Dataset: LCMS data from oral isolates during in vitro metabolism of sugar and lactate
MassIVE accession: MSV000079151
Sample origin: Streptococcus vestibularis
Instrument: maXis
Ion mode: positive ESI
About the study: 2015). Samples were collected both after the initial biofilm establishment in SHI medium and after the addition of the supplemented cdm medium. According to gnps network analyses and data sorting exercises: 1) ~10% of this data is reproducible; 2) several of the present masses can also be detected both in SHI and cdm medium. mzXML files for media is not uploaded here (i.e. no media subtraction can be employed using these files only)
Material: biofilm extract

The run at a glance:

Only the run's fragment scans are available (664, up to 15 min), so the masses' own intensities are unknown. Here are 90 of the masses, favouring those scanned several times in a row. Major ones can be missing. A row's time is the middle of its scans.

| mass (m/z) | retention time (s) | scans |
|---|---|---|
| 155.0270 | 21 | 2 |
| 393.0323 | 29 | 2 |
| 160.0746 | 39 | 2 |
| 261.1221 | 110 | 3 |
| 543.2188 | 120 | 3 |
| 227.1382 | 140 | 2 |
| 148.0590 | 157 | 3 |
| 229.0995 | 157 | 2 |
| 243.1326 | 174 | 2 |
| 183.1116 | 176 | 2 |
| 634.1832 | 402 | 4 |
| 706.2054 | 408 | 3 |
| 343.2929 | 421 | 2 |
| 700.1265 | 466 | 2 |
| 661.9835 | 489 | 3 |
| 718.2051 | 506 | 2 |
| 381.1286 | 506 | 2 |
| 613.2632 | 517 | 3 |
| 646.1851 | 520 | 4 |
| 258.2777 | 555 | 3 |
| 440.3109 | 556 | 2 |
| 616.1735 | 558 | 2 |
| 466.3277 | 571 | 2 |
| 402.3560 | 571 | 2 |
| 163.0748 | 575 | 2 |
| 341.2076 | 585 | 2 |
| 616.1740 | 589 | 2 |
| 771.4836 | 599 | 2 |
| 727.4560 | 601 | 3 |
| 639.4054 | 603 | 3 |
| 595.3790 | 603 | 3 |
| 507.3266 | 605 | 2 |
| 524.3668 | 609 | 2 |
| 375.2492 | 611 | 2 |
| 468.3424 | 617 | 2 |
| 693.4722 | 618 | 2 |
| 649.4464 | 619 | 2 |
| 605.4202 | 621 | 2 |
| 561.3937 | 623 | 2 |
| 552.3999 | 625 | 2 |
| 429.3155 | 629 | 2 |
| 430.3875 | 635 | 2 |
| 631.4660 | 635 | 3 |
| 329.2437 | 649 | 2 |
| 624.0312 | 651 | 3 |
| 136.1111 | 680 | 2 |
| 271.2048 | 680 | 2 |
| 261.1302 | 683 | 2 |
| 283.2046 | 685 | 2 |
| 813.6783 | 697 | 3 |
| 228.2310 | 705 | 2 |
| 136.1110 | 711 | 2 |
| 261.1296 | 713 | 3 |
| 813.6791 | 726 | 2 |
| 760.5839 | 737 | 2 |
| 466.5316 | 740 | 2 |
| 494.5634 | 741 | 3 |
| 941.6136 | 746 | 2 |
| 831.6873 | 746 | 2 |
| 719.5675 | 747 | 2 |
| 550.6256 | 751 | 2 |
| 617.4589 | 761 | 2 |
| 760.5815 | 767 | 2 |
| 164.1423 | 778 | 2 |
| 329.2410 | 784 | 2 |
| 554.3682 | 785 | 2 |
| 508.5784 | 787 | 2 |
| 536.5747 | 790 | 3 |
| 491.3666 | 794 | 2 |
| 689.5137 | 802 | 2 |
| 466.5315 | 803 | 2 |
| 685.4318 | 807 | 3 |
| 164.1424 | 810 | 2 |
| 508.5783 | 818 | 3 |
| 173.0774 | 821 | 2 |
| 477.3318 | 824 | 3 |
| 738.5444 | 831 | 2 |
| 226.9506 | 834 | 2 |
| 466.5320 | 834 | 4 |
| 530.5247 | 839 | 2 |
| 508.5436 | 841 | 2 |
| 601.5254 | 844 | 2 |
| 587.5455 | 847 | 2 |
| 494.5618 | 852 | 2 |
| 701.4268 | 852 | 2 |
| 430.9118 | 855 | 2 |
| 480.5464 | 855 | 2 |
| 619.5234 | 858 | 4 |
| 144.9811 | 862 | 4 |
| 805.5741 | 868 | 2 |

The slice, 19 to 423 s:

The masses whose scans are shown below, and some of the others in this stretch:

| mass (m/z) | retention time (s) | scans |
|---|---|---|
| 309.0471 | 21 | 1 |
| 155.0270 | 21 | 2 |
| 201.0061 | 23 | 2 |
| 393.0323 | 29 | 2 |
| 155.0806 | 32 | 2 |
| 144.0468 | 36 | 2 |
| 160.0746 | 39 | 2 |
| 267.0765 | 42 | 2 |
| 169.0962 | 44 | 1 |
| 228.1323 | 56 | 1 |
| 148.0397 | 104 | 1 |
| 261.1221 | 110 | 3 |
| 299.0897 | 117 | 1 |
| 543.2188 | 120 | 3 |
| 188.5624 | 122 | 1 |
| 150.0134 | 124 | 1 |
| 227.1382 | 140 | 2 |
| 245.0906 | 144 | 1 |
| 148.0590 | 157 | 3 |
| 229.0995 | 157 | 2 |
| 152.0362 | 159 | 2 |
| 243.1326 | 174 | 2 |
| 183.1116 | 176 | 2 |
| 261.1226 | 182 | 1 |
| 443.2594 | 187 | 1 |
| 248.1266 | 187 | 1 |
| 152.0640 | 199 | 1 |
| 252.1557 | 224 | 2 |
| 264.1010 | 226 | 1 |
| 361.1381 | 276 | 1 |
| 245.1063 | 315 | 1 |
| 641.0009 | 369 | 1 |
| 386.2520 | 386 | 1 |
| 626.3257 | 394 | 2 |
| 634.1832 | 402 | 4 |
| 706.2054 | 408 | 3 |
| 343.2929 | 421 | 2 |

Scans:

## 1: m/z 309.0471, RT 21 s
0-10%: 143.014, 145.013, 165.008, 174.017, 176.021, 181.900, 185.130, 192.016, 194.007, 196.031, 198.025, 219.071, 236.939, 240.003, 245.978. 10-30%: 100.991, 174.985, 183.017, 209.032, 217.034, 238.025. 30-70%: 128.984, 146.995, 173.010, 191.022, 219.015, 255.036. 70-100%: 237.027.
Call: Precursor loses C6H10O5 to 146.995, C6H12O6 to 128.984.

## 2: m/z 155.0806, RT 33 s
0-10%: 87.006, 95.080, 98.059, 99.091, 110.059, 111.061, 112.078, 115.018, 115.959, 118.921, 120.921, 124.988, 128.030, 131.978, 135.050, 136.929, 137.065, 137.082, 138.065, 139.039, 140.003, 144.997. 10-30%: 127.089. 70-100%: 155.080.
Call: Precursor loses CH3NO to 110.059. Small ions: 99.091 C5H11N2+.

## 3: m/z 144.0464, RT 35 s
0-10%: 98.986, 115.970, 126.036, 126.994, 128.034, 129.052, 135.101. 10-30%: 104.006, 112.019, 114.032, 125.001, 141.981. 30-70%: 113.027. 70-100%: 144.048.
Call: Precursor loses CH4O to 112.019. Ranked ion formulas (unconfirmed): C9H6NO+, score 0.39.

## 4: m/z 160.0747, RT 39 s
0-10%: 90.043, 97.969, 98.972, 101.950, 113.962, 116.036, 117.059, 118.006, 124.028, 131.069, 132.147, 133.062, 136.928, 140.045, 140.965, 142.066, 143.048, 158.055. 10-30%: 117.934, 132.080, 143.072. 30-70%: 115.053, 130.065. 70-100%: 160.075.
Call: C10H10NO+; most likely C10H9NO as [M+H]+. No structure assigned. Confidence 0.70.
Ranked candidates for C10H9NO [M+H]+: 5-aminonaphthalen-1-ol, Nc1cccc2c(O)cccc12 (0.36) | 4-aminonaphthalen-1-ol, Nc1ccc(O)c2ccccc12 (0.10) | quinolin-4-ylmethanol, OCc1ccnc2ccccc12 (0.06) | other (0.48)
Annotated peaks: 160.075 = precursor | 143.048 = C10H7O+ (NH3 lost) | 142.066 = C10H8N+ (H2O lost) | 132.080 = C9H10N+ (CO lost) | 130.065 = C9H8N+ (CH2O lost) | 115.053 = C9H7+ (CH3NO lost)

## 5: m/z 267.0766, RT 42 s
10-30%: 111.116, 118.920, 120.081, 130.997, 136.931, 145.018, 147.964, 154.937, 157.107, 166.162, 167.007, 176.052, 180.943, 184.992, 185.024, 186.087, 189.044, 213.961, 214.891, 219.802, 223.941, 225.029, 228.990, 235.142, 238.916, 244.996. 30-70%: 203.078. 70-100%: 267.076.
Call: Best ion formula, uncertain: C10H16N2NaO3S+. A better scan would help confirm this.

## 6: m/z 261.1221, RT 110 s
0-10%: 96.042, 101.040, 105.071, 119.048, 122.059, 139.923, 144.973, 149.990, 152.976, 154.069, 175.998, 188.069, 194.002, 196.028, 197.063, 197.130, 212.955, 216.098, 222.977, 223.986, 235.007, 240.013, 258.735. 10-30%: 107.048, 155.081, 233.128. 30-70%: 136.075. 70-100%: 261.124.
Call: Ion formula C14H17N2O3+; adduct and structure open. A better scan would help confirm this.

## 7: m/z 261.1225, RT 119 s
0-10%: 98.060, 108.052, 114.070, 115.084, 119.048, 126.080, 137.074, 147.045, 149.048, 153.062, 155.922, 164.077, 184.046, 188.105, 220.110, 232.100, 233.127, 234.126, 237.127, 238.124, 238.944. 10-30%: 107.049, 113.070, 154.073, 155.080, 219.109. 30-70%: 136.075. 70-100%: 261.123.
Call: Tentatively cyclo(tyrosyl-prolyl), O=C1NC(Cc2ccc(O)cc2)C(=O)N2CCCC12 or a related isomer (C14H16N2O3, [M+H]+). Confidence 0.58. Class: Carboxylic acids and derivatives.
Annotated peaks: 261.123 = precursor | 233.127 = C13H17N2O2+ (CO lost) | 188.105 = C12H14NO+ (C2H3NO2 lost) | 155.080 = C7H11N2O2+ | 147.045 = C9H7O2+ | 136.075 = C8H10NO+ | 119.048 = C8H7O+ | 113.070 = C5H9N2O+ | 107.049 = C7H7O+ | 98.060 = C5H8NO+

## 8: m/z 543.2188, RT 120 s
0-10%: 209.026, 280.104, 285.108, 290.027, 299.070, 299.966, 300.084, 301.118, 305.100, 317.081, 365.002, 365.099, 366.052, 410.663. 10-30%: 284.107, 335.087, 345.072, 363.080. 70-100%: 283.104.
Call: Ion formula C28H32N4NaO6+; adduct and structure open. A better scan would help confirm this. Confidence 0.95.
Annotated peaks: 363.080 = C19H16NaO6+ | 209.026 = C5H6N4NaO4+

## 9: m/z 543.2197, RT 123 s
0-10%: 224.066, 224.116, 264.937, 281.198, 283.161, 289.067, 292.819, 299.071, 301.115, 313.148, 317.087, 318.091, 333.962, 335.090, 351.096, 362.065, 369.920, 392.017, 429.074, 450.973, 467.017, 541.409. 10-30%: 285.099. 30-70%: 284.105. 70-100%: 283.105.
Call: Ion formula C28H32N4NaO6+; adduct and structure open. A better scan would help confirm this. Confidence 0.96.

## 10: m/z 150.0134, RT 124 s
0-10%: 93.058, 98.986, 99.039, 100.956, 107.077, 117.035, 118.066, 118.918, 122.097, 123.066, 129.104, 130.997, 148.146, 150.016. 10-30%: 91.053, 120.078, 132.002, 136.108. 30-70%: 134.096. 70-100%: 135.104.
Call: Precursor loses H2O to 132.002.

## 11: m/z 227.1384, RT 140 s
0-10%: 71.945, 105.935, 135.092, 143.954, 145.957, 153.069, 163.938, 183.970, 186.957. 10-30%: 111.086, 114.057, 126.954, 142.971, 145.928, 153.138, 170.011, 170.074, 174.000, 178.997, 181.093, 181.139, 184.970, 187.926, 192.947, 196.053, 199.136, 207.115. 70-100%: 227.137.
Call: Best ion formula, uncertain: C11H19N2O3+. A better scan would help confirm this. Much of the strong signal is not assigned to this ion.

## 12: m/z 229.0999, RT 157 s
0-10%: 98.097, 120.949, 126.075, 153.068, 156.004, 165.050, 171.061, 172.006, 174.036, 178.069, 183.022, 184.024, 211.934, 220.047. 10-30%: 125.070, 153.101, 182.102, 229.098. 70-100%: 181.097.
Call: Best ion formula, uncertain: C10H17N2O2S+. Confidence 0.58.
Ranked candidates for C10H16N2O2S [M+H]+: cyclo(methionylpropyl), CSCCC1NC(=O)C2CCCN2C1=O (0.38) | other (0.62)
Annotated peaks: 229.098 = precursor | 181.097 = C9H13N2O2+ (CH4S lost) | 153.101 = C8H13N2O+ (C2H4OS lost) | 153.068 = C4H13N2O2S+ (C6H4 lost) | 125.070 = C6H9N2O+ | 98.097 = C6H12N+

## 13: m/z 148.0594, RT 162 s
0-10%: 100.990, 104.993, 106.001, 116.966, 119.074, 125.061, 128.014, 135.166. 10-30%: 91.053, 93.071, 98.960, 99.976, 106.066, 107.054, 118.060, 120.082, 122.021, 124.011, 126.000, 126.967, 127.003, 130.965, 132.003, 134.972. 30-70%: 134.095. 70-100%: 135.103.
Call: Not annotated.

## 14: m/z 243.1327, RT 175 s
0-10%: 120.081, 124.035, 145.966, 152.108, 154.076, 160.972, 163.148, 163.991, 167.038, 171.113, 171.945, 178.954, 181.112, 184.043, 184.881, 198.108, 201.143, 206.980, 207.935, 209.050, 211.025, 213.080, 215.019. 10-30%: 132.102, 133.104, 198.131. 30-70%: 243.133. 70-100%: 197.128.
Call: C11H19N2O4+; most likely C11H18N2O4 as [M+H]+. No structure assigned. A better scan would help confirm this. Confidence 0.88.
Ranked candidates for C11H18N2O4 [M+H]+: Pyroglutamylleucine, CC(C)CC(NC(=O)C1CCC(=O)N1)C(=O)O (0.34) | PyroglutamylIsoleucine, CCC(C)C(NC(=O)C1CCC(=O)N1)C(=O)O (0.05) | 2-[(5-oxopyrrolidine-2-carbonyl)amino]hexanoic acid, CCCCC(NC(=O)C1CCC(=O)N1)C(=O)O (0.03) | other (0.58)
Annotated peaks: 243.133 = precursor | 197.128 = C10H17N2O2+ (CH2O2 lost) | 171.113 = C8H15N2O2+ (C3H4O2 lost) | 152.108 = C9H14NO+ (C2H5NO3 lost) | 132.102 = C6H14NO2+ | 120.081 = C8H10N+

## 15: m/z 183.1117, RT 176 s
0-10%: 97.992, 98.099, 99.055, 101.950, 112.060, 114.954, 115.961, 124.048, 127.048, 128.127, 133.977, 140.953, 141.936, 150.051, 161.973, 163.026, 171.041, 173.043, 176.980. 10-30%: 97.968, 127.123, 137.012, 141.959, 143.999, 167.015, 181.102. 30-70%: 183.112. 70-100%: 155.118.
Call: C9H15N2O2+; most likely C9H14N2O2 as [M+H]+. No structure assigned. A better scan would help confirm this. Confidence 0.80.
Annotated peaks: 183.112 = precursor | 155.118 = C8H15N2O+ (CO lost) | 127.123 = C7H15N2+ (C2O2 lost) | 99.055 = C4H7N2O+ (C5H8O lost)

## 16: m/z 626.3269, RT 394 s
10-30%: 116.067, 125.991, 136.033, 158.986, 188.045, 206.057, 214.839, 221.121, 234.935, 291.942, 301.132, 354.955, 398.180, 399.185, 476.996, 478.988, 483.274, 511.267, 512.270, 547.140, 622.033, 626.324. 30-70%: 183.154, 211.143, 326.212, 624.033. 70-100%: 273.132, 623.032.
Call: C31H44N7O7+; most likely C31H43N7O7 as [M+H]+. No structure assigned. A better scan would help confirm this. Confidence 0.88.
Annotated peaks: 626.324 = precursor | 399.185 = C17H27N4O7+ | 211.143 = C11H19N2O2+ | 188.045 = C9H6N3O2+ | 125.991 = C3N3O3+

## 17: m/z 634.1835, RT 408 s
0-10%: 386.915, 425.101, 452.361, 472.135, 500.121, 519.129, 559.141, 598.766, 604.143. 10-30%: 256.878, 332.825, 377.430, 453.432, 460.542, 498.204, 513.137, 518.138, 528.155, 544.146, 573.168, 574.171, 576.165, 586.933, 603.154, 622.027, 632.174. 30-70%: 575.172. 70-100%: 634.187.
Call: Unassigned.

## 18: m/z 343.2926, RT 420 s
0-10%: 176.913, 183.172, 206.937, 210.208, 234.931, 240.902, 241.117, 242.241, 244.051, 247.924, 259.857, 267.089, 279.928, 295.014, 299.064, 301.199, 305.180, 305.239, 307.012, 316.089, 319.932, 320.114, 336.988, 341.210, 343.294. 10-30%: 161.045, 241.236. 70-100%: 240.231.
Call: Ion formula C19H39N2O3+; adduct and structure open. Confidence 0.96. Class: Carboxylic acids and derivatives. A better scan would help confirm this.
Annotated peaks: 343.294 = precursor | 240.231 = C15H30NO+ | 183.172 = C12H23O+

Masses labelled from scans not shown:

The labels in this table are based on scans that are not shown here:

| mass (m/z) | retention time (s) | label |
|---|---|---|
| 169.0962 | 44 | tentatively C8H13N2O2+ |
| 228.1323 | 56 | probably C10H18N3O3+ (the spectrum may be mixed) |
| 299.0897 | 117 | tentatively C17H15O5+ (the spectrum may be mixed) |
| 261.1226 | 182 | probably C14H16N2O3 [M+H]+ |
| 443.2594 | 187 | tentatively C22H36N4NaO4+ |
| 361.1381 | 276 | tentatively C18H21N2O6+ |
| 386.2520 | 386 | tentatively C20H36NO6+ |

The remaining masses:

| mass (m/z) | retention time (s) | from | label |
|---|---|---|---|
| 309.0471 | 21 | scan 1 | unlabelled |
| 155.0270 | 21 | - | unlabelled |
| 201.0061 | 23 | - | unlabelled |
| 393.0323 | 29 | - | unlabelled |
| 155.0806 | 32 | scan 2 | unlabelled |
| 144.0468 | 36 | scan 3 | unlabelled |
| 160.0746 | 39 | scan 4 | probably C10H9NO [M+H]+ |
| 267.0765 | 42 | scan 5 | tentatively C10H16N2NaO3S+ |
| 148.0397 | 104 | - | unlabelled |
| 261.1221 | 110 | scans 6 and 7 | tentatively cyclo(tyrosyl-prolyl) or an isomer, C14H16N2O3 [M+H]+ |
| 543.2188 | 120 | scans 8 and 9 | probably C28H32N4NaO6+ |
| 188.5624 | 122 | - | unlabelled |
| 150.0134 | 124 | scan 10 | unlabelled |
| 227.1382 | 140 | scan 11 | tentatively C11H19N2O3+ (the spectrum may be mixed) |
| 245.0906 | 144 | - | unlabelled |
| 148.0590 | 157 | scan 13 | unlabelled |
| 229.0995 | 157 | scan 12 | tentatively C10H17N2O2S+ |
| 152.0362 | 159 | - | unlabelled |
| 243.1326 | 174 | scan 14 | probably C11H18N2O4 [M+H]+ |
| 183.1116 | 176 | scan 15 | probably C9H14N2O2 [M+H]+ |
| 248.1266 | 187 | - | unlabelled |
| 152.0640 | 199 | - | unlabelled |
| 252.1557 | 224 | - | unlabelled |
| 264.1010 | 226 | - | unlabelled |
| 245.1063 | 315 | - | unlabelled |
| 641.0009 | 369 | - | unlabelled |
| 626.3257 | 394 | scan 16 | probably C31H43N7O7 [M+H]+ |
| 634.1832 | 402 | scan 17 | unlabelled |
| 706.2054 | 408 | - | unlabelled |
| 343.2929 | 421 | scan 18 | probably C19H39N2O3+ |